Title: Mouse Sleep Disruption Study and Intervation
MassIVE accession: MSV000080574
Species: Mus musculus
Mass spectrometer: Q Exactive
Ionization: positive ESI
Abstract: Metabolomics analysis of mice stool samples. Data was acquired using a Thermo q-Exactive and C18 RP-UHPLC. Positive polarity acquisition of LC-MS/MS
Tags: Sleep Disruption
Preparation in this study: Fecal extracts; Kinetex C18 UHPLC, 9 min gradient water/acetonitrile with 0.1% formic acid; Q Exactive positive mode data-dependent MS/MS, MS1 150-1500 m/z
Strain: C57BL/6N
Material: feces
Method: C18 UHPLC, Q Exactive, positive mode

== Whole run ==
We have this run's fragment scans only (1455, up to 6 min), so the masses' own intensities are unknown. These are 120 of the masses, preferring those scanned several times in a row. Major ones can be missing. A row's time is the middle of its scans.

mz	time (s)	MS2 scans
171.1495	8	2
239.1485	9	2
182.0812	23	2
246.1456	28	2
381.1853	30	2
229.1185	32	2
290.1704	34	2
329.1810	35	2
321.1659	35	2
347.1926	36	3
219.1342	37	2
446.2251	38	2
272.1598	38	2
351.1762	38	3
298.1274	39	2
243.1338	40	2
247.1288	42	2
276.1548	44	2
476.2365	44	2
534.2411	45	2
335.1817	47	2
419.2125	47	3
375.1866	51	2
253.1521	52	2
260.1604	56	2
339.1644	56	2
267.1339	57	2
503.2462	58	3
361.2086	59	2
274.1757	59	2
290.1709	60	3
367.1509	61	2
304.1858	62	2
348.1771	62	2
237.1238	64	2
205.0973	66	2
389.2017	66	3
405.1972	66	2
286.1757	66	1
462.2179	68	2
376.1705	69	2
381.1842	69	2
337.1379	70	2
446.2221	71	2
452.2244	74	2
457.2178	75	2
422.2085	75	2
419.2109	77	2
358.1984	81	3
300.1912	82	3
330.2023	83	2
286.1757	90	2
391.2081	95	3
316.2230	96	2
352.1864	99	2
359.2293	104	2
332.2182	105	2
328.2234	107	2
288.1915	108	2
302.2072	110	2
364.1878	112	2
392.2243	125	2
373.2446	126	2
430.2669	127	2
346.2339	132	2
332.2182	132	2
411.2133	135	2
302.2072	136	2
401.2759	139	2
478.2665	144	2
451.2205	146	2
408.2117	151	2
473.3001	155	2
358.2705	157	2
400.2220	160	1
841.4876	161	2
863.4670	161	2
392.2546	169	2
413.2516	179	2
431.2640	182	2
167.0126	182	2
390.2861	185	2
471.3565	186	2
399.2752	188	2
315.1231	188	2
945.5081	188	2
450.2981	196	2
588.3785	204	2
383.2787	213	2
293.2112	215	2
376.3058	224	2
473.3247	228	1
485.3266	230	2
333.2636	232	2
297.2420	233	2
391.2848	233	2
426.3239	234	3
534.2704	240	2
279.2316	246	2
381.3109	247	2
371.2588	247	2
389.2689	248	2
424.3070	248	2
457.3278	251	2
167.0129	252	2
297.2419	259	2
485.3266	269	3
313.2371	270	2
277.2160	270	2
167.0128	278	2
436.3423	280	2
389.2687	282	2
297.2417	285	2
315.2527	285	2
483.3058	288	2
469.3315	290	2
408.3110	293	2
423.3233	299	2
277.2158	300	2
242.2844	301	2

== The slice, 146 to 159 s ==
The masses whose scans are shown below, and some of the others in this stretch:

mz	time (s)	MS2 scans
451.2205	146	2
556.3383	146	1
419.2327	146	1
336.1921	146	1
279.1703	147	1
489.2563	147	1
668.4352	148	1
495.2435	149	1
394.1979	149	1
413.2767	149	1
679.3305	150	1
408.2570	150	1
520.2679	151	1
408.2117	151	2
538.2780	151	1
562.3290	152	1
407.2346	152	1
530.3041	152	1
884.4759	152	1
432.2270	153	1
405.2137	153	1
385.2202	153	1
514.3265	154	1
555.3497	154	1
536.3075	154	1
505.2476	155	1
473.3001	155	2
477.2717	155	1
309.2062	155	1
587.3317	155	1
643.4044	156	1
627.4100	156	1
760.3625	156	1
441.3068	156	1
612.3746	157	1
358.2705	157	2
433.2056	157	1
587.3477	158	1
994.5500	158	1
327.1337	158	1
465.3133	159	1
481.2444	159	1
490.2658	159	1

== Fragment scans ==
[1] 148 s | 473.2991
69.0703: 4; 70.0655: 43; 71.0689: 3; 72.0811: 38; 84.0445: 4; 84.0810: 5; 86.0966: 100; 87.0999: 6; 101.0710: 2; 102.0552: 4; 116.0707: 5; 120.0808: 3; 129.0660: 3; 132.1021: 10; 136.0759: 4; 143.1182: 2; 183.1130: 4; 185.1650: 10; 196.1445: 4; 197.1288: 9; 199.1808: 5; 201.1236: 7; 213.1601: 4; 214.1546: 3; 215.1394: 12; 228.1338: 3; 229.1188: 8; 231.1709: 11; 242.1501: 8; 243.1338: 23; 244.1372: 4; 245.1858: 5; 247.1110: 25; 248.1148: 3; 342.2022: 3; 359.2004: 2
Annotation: Likely formula C22H40N4O7 ([M+H]+, ion C22H41N4O7+). (p = 0.72).
Fragment ions: 70.0655 C4H8N+; 72.0811 C4H10N+; 84.0445 C4H6NO+; 84.0810 C5H10N+; 86.0966 C5H12N+; 116.0707 C5H10NO2+; 132.1021 C6H14NO2+; 136.0759 C8H10NO+; 183.1130 C9H15N2O2+; 185.1650 C10H21N2O+; 197.1288 C10H17N2O2+; 199.1808 C11H23N2O+; 201.1236 C9H17N2O3+; 213.1601 C11H21N2O2+; 215.1394 C10H19N2O3+; 229.1188 C10H17N2O4+; 231.1709 C11H23N2O3+; 242.1501 C11H20N3O3+; 243.1338 C11H19N2O4+; 245.1858 C12H25N2O3+; 247.1110 C18H15O+

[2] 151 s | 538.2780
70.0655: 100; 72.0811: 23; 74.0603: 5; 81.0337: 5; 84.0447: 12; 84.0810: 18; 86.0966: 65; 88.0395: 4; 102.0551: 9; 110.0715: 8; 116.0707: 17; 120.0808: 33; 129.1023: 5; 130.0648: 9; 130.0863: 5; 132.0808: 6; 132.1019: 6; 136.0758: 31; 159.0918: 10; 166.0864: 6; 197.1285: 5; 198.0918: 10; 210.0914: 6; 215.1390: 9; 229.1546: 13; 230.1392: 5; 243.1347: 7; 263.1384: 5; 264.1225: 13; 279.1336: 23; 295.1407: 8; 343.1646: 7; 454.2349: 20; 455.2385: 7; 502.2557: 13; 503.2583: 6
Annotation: Neutral losses: 2 H2O to 502.2557. Fragments with one fitting formula: 159.0918 C10H11N2+, 132.0808 C9H10N+, 130.0648 C9H8N+, 116.0707 C5H10NO2+, 102.0551 C4H8NO2+, 86.0966 C5H12N+, 84.0810 C5H10N+, 84.0447 C4H6NO+, 72.0811 C4H10N+, 70.0655 C4H8N+.

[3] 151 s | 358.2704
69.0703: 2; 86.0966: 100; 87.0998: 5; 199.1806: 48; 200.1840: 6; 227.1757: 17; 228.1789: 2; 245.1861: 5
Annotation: Likely formula C18H35N3O4 ([M+H]+, ion C18H36N3O4+). (p = 0.99).
Ranked candidates for C18H35N3O4 [M+H]+: Leu-leu-leu, CC(C)CC(N)C(=O)NC(CC(C)C)C(=O)NC(CC(C)C)C(=O)O 0.15; Ile-Ile-Ile, CCC(C)C(N)C(=O)NC(C(=O)NC(C(=O)O)C(C)CC)C(C)CC 0.04; not listed 0.81
Fragment ions: 86.0966 C5H12N+; 199.1806 C11H23N2O+; 227.1757 C12H23N2O2+; 245.1861 C12H25N2O3+

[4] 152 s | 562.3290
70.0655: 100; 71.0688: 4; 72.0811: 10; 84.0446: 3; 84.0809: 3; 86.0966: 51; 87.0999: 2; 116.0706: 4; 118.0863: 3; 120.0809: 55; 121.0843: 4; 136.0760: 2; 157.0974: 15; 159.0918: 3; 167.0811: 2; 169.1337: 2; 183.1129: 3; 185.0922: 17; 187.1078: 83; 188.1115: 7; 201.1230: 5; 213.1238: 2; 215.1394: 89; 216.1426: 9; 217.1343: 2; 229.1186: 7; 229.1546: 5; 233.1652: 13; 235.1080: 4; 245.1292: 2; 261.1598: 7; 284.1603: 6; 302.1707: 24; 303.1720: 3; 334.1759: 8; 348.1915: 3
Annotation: Fragments with one fitting formula: 86.0966 C5H12N+, 72.0811 C4H10N+, 70.0655 C4H8N+.

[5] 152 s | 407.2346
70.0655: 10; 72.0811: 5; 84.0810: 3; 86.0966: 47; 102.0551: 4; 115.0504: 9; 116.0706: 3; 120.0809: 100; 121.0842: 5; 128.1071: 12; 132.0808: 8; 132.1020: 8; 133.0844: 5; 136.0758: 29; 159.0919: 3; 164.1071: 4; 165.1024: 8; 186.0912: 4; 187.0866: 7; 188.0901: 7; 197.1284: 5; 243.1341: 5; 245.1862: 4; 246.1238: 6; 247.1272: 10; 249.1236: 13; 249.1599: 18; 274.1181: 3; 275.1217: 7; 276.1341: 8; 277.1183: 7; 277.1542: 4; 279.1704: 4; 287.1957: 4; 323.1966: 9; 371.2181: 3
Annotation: Fragments with one fitting formula: 132.0808 C9H10N+, 115.0504 C4H7N2O2+, 86.0966 C5H12N+, 70.0655 C4H8N+.

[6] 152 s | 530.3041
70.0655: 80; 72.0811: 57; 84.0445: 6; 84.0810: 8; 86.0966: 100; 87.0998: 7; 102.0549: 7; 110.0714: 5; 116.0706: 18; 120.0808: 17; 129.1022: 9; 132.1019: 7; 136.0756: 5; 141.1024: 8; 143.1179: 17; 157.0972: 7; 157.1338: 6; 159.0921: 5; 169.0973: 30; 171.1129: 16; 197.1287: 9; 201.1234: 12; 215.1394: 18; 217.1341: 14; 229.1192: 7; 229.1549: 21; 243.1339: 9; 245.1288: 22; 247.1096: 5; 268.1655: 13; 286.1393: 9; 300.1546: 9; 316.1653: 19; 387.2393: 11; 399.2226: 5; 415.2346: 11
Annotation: Fragments with one fitting formula: 159.0921 C10H11N2+, 157.1338 C8H17N2O+, 116.0706 C5H10NO2+, 102.0549 C4H8NO2+, 86.0966 C5H12N+, 84.0810 C5H10N+, 84.0445 C4H6NO+, 72.0811 C4H10N+, 70.0655 C4H8N+. Ranked ion formulas (unconfirmed): C29H44N3O4S+ 0.10.

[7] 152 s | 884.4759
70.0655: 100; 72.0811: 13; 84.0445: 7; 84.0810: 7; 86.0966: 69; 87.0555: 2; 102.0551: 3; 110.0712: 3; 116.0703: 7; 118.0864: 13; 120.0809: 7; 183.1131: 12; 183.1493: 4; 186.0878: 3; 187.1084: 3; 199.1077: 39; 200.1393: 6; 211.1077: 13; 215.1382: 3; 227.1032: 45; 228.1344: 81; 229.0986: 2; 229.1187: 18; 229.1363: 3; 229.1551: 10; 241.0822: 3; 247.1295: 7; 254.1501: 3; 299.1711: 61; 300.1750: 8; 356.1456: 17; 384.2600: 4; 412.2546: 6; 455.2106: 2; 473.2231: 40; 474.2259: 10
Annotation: Likely formula C39H65N9O14 ([M+H]+, ion C39H66N9O14+). (p = 0.74).
Fragment ions: 70.0655 C4H8N+; 72.0811 C4H10N+; 84.0445 C4H6NO+; 84.0810 C5H10N+; 86.0966 C5H12N+; 116.0703 C5H10NO2+; 118.0864 C5H12NO2+; 183.1131 C9H15N2O2+; 199.1077 C9H15N2O3+; 200.1393 C9H18N3O2+; 211.1077 C10H15N2O3+; 228.1344 C10H18N3O3+; 229.1551 C11H21N2O3+

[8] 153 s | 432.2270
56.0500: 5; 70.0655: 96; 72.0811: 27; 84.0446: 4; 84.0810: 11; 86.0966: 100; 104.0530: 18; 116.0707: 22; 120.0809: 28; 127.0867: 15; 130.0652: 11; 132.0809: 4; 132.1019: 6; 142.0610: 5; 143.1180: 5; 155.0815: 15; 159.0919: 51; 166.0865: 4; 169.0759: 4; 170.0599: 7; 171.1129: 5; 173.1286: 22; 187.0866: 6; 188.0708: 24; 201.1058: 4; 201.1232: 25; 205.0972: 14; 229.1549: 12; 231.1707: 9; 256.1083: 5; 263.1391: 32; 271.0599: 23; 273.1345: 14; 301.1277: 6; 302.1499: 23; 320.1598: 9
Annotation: Fragments with one fitting formula: 159.0919 C10H11N2+, 130.0652 C9H8N+, 116.0707 C5H10NO2+, 86.0966 C5H12N+, 84.0810 C5H10N+, 72.0811 C4H10N+, 70.0655 C4H8N+.

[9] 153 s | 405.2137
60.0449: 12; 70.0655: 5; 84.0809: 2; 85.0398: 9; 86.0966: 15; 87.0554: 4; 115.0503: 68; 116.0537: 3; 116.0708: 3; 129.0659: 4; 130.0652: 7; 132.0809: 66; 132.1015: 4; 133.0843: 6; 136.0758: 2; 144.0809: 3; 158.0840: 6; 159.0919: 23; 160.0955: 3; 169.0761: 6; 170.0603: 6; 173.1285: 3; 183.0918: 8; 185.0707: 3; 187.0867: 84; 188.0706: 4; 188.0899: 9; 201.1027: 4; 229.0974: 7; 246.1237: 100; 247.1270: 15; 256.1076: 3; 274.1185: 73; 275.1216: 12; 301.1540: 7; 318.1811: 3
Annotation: Tentatively CCC(C)C(NC(=O)C(Cc1c[nH]c2ccccc12)NC(=O)C(N)CO)C(=O)O or a related isomer (C20H28N4O5, [M+H]+). (p = 0.52). Likely class: Carboxylic acids and derivatives.
Ranked candidates for C20H28N4O5 [M+H]+: CCC(C)C(NC(=O)C(Cc1c[nH]c2ccccc12)NC(=O)C(N)CO)C(=O)O 0.14; CC(C)CC(NC(=O)C(Cc1c[nH]c2ccccc12)NC(=O)C(N)CO)C(=O)O 0.10; not listed 0.76
Fragment ions: 60.0449 C2H6NO+; 70.0655 C4H8N+; 85.0398 C3H5N2O+; 86.0966 C5H12N+; 115.0503 C4H7N2O2+; 130.0652 C9H8N+; 132.0809 C9H10N+; 132.1015 C6H14NO2+; 159.0919 C10H11N2+; 169.0761 C11H9N2+; 170.0603 C11H8NO+; 183.0918 C12H11N2+; 187.0867 C11H11N2O+; 201.1027 C12H13N2O+; 229.0974 C13H13N2O2+; 246.1237 C13H16N3O2+; 274.1185 C14H16N3O3+; 301.1540 C17H21N2O3+

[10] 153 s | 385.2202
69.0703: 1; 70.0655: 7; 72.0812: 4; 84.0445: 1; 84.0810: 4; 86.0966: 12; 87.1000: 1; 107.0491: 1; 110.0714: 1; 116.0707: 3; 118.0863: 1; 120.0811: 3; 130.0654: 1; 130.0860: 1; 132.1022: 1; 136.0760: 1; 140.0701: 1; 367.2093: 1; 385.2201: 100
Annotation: Fragments with one fitting formula: 136.0760 C8H10NO+, 132.1022 C6H14NO2+, 130.0654 C9H8N+, 118.0863 C5H12NO2+, 116.0707 C5H10NO2+, 86.0966 C5H12N+, 84.0810 C5H10N+, 84.0445 C4H6NO+, 72.0812 C4H10N+, 70.0655 C4H8N+, 69.0703 C5H9+.

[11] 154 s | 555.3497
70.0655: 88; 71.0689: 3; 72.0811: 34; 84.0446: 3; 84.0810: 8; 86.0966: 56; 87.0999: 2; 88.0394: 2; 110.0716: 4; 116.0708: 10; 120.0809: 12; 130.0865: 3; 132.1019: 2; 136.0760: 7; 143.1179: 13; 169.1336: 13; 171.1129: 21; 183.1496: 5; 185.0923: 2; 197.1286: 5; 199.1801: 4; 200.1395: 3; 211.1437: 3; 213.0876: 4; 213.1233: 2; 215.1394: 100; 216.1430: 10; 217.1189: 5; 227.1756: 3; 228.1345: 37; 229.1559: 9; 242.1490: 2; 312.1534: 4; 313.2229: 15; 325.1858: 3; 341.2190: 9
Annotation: Likely formula C26H46N6O7 ([M+H]+, ion C26H47N6O7+). (p = 0.96).
Fragment ions: 70.0655 C4H8N+; 72.0811 C4H10N+; 84.0810 C5H10N+; 86.0966 C5H12N+; 116.0708 C5H10NO2+; 136.0760 C8H10NO+; 143.1179 C7H15N2O+; 169.1336 C9H17N2O+; 171.1129 C8H15N2O2+; 183.1496 C10H19N2O+; 197.1286 C10H17N2O2+; 215.1394 C10H19N2O3+; 228.1345 C10H18N3O3+; 229.1559 C11H21N2O3+; 312.1534 C9H22N5O7+; 313.2229 C15H29N4O3+; 341.2190 C16H29N4O4+

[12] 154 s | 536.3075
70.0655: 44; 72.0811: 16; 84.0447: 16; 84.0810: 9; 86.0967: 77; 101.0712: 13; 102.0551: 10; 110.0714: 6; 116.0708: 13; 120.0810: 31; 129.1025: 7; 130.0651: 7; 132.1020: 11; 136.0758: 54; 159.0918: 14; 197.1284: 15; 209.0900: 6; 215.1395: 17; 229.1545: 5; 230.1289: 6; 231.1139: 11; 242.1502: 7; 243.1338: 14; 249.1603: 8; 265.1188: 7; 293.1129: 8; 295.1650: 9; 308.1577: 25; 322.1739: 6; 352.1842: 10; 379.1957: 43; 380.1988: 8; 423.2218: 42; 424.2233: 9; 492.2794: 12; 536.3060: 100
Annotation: Ion formula probably C26H42N5O7+. A better scan would help confirm this. (p = 0.70).
Fragment ions: 70.0655 C4H8N+; 72.0811 C4H10N+; 84.0447 C4H6NO+; 84.0810 C5H10N+; 86.0967 C5H12N+; 101.0712 C4H9N2O+; 102.0551 C4H8NO2+; 110.0714 C5H8N3+; 116.0708 C5H10NO2+; 129.1025 C6H13N2O+; 130.0651 C9H8N+; 132.1020 C6H14NO2+; 136.0758 C8H10NO+; 159.0918 C10H11N2+; 197.1284 C10H17N2O2+; 215.1395 C10H19N2O3+; 229.1545 C11H21N2O3+; 230.1289 C13H16N3O+; 231.1139 C13H15N2O2+; 242.1502 C11H20N3O3+; 243.1338 C11H19N2O4+; 249.1603 C14H21N2O2+; 265.1188 C13H17N2O4+; 293.1129 C14H17N2O5+; 295.1650 C15H23N2O4+; 308.1577 C10H22N5O6+; 352.1842 C12H26N5O7+; 423.2218 C20H31N4O6+; 492.2794 C24H38N5O6+; 536.3060 C26H42N5O7+ precursor

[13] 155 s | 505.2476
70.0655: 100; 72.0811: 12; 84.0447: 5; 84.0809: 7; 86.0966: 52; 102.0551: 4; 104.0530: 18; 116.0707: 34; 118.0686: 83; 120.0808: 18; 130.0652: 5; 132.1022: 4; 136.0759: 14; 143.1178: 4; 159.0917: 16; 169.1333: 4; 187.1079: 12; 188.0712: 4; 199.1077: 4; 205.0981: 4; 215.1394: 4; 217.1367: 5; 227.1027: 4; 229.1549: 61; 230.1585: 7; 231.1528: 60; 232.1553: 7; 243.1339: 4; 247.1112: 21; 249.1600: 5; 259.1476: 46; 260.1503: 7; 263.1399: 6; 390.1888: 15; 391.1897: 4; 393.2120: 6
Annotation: Fragments with one fitting formula: 159.0917 C10H11N2+, 136.0759 C8H10NO+, 116.0707 C5H10NO2+, 86.0966 C5H12N+, 84.0809 C5H10N+, 84.0447 C4H6NO+, 72.0811 C4H10N+, 70.0655 C4H8N+.

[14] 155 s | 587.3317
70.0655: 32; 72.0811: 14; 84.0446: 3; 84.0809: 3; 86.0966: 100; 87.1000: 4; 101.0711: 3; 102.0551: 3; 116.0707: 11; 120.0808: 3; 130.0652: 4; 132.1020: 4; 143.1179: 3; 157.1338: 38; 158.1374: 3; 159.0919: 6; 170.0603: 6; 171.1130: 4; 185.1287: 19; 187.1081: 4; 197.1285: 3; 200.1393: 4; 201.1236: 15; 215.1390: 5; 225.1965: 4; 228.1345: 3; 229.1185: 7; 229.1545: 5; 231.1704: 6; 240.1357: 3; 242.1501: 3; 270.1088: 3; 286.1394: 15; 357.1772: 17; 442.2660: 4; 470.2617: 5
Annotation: Fragments with one fitting formula: 159.0919 C10H11N2+, 116.0707 C5H10NO2+, 86.0966 C5H12N+, 72.0811 C4H10N+, 70.0655 C4H8N+.

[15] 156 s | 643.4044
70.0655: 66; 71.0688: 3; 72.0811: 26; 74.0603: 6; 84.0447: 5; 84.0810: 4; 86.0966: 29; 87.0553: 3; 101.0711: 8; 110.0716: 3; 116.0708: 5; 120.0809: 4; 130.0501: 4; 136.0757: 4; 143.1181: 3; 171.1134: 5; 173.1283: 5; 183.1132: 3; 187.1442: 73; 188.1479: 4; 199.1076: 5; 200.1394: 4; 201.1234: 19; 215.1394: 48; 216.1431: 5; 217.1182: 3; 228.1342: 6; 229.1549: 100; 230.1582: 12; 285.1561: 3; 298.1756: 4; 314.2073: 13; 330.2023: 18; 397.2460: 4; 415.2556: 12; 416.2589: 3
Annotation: Likely formula C30H54N6O9 ([M+H]+, ion C30H55N6O9+). (p = 0.80).
Fragment ions: 70.0655 C4H8N+; 72.0811 C4H10N+; 74.0603 C3H8NO+; 84.0447 C4H6NO+; 84.0810 C5H10N+; 86.0966 C5H12N+; 101.0711 C4H9N2O+; 116.0708 C5H10NO2+; 136.0757 C8H10NO+; 171.1134 C8H15N2O2+; 173.1283 C8H17N2O2+; 187.1442 C9H19N2O2+; 199.1076 C9H15N2O3+; 201.1234 C9H17N2O3+; 215.1394 C10H19N2O3+; 228.1342 C10H18N3O3+; 229.1549 C11H21N2O3+; 314.2073 C15H28N3O4+; 330.2023 C15H28N3O5+; 415.2556 C19H35N4O6+

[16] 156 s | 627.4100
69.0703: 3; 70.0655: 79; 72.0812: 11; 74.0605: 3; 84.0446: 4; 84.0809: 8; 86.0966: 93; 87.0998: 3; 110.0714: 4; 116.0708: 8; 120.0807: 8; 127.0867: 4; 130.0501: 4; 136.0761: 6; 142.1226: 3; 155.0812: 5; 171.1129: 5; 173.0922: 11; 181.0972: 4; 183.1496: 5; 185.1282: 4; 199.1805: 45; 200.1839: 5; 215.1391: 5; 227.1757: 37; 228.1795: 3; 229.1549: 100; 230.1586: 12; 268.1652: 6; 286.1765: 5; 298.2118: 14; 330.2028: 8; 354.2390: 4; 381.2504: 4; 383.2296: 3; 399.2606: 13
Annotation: Ion formula probably C30H55N6O8+. (p = 0.56).
Fragment ions: 70.0655 C4H8N+; 72.0812 C4H10N+; 84.0446 C4H6NO+; 84.0809 C5H10N+; 86.0966 C5H12N+; 110.0714 C5H8N3+; 116.0708 C5H10NO2+; 130.0501 C5H8NO3+; 136.0761 C8H10NO+; 155.0812 C7H11N2O2+; 171.1129 C8H15N2O2+; 173.0922 C7H13N2O3+; 183.1496 C10H19N2O+; 185.1282 C9H17N2O2+; 199.1805 C11H23N2O+; 215.1391 C10H19N2O3+; 227.1757 C12H23N2O2+; 229.1549 C11H21N2O3+; 268.1652 C13H22N3O3+; 286.1765 C13H24N3O4+; 298.2118 C15H28N3O3+; 330.2028 C15H28N3O5+; 399.2606 C19H35N4O5+

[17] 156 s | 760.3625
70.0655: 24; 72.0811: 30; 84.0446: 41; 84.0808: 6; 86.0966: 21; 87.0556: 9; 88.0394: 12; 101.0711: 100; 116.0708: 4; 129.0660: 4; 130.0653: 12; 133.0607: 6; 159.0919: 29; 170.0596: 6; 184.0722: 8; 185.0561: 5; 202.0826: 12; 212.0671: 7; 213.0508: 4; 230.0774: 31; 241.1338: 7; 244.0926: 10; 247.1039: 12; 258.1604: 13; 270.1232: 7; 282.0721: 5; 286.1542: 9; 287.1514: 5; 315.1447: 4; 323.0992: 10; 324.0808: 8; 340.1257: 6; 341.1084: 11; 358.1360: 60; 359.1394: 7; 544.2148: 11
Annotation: Likely formula C34H49N9O11 ([M+H]+, ion C34H50N9O11+). (p = 0.95). Likely class: Polypeptides.
Ranked candidates for C34H49N9O11 [M+H]+: CC(C)C(NC(=O)C(NC(=O)C(Cc1c[nH]c2ccccc12)NC(=O)C(CCC(N)=O)NC(=O)C(CC(=O)O)NC(=O)C(N)CC(N)=O)C(C)C)C(=O)O (in silico) 0.20; not listed 0.80
Fragment ions: 70.0655 C4H8N+; 72.0811 C4H10N+; 84.0446 C4H6NO+; 84.0808 C5H10N+; 86.0966 C5H12N+; 87.0556 C3H7N2O+; 88.0394 C3H6NO2+; 101.0711 C4H9N2O+; 116.0708 C5H10NO2+; 129.0660 C5H9N2O2+; 130.0653 C9H8N+; 133.0607 C4H9N2O3+; 159.0919 C10H11N2+; 170.0596 C11H8NO+; 185.0561 C7H9N2O4+; 202.0826 C7H12N3O4+; 213.0508 C8H9N2O5+; 241.1338 C15H17N2O+; 244.0926 C9H14N3O5+; 258.1604 C15H20N3O+; 270.1232 C15H16N3O2+; 287.1514 C15H19N4O2+; 544.2148 C24H30N7O8+

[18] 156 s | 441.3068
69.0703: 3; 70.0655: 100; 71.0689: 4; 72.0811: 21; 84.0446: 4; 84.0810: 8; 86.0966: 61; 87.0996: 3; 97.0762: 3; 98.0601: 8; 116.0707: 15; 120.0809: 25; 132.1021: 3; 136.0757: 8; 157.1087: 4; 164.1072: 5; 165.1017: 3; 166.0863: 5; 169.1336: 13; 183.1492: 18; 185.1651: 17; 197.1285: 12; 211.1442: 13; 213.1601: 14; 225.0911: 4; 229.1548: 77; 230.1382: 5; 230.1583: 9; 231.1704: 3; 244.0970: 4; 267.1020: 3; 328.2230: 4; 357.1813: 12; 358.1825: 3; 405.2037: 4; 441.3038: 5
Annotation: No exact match. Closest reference: diprotin A, CCC(C)C(N)C(=O)N1CCCC1C(=O)NC(C(=O)O)C(C)CC ([M+H]+ 342.2387), shifted by +99.0684 (+C5H9NO). 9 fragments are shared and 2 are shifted. So [M+H]+ of C22H40N4O5. The formula is firmer than the structure.
Fragment ions: 70.0655 C4H8N+; 72.0811 C4H10N+; 84.0446 C4H6NO+; 84.0810 C5H10N+; 86.0966 C5H12N+; 98.0601 C5H8NO+; 116.0707 C5H10NO2+; 132.1021 C6H14NO2+; 169.1336 C9H17N2O+; 183.1492 C10H19N2O+; 185.1651 C10H21N2O+; 197.1285 C10H17N2O2+; 211.1442 C11H19N2O2+; 229.1548 C11H21N2O3+; 231.1704 C11H23N2O3+; 328.2230 C16H30N3O4+; 441.3038 C22H41N4O5+ precursor

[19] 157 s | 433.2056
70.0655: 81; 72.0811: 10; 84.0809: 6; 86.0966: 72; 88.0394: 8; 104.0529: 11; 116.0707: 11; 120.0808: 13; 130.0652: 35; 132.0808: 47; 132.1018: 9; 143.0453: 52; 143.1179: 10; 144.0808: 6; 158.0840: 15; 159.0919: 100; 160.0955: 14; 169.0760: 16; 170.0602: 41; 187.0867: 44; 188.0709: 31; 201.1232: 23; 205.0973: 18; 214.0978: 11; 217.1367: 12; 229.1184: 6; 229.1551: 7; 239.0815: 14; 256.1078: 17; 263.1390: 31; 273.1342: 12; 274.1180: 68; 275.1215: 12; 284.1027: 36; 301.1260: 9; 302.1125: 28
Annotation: Tentatively CCC(C)C(N)C(=O)NC(CC(=O)O)C(=O)NC(Cc1c[nH]c2ccccc12)C(=O)O or a related isomer (C21H28N4O6, [M+H]+). (p = 0.52). Likely class: Polypeptides.
Fragment ions: 70.0655 C4H8N+; 72.0811 C4H10N+; 84.0809 C5H10N+; 86.0966 C5H12N+; 88.0394 C3H6NO2+; 116.0707 C5H10NO2+; 130.0652 C9H8N+; 132.0808 C9H10N+; 132.1018 C6H14NO2+; 143.0453 C5H7N2O3+; 143.1179 C7H15N2O+; 144.0808 C10H10N+; 158.0840 C10H10N2+•; 159.0919 C10H11N2+; 169.0760 C11H9N2+; 170.0602 C11H8NO+; 187.0867 C11H11N2O+; 188.0709 C11H10NO2+; 201.1232 C9H17N2O3+; 205.0973 C11H13N2O2+; 214.0978 C12H12N3O+; 229.1184 C10H17N2O4+; 229.1551 C11H21N2O3+; 239.0815 C14H11N2O2+; 256.1078 C14H14N3O2+; 263.1390 C14H19N2O3+; 274.1180 C14H16N3O3+; 284.1027 C15H14N3O3+; 302.1125 C15H16N3O4+

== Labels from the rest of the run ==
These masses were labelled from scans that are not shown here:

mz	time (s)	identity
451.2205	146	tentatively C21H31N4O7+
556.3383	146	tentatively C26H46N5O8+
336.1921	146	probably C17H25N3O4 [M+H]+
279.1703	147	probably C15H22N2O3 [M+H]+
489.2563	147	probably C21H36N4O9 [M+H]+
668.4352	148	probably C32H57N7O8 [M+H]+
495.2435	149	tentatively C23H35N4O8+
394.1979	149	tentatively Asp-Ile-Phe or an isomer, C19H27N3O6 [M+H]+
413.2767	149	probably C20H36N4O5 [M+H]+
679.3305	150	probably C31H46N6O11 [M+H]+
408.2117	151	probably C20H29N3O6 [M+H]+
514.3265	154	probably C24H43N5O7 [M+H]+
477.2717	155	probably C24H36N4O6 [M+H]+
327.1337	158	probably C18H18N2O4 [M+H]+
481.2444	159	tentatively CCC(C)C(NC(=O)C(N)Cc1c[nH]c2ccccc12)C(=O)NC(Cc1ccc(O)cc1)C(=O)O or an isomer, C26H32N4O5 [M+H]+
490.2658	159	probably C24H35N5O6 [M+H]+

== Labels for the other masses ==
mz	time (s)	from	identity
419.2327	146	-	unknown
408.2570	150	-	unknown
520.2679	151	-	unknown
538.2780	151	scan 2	unknown
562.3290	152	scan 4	unknown
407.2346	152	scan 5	unknown
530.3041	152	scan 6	unknown
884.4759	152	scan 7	probably C39H65N9O14 [M+H]+
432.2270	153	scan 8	unknown
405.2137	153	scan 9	tentatively CCC(C)C(NC(=O)C(Cc1c[nH]c2ccccc12)NC(=O)C(N)CO)C(=O)O or an isomer, C20H28N4O5 [M+H]+
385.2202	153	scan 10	unknown
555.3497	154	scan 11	probably C26H46N6O7 [M+H]+
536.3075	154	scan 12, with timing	tentatively C26H42N5O7+, though it may just be [M+Na]+ of the molecule that gives 514.3265 (C24H43N5O7)
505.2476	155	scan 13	unknown
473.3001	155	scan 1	probably C22H40N4O7 [M+H]+
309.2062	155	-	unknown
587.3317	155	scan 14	unknown
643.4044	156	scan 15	probably C30H54N6O9 [M+H]+
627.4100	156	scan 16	tentatively C30H55N6O8+
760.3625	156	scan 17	probably C34H49N9O11 [M+H]+
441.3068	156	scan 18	probably C22H40N4O5 [M+H]+
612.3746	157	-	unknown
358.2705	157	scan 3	probably C18H35N3O4 [M+H]+
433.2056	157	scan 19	tentatively CCC(C)C(N)C(=O)NC(CC(=O)O)C(=O)NC(Cc1c[nH]c2ccccc12)C(=O)O or an isomer, C21H28N4O6 [M+H]+
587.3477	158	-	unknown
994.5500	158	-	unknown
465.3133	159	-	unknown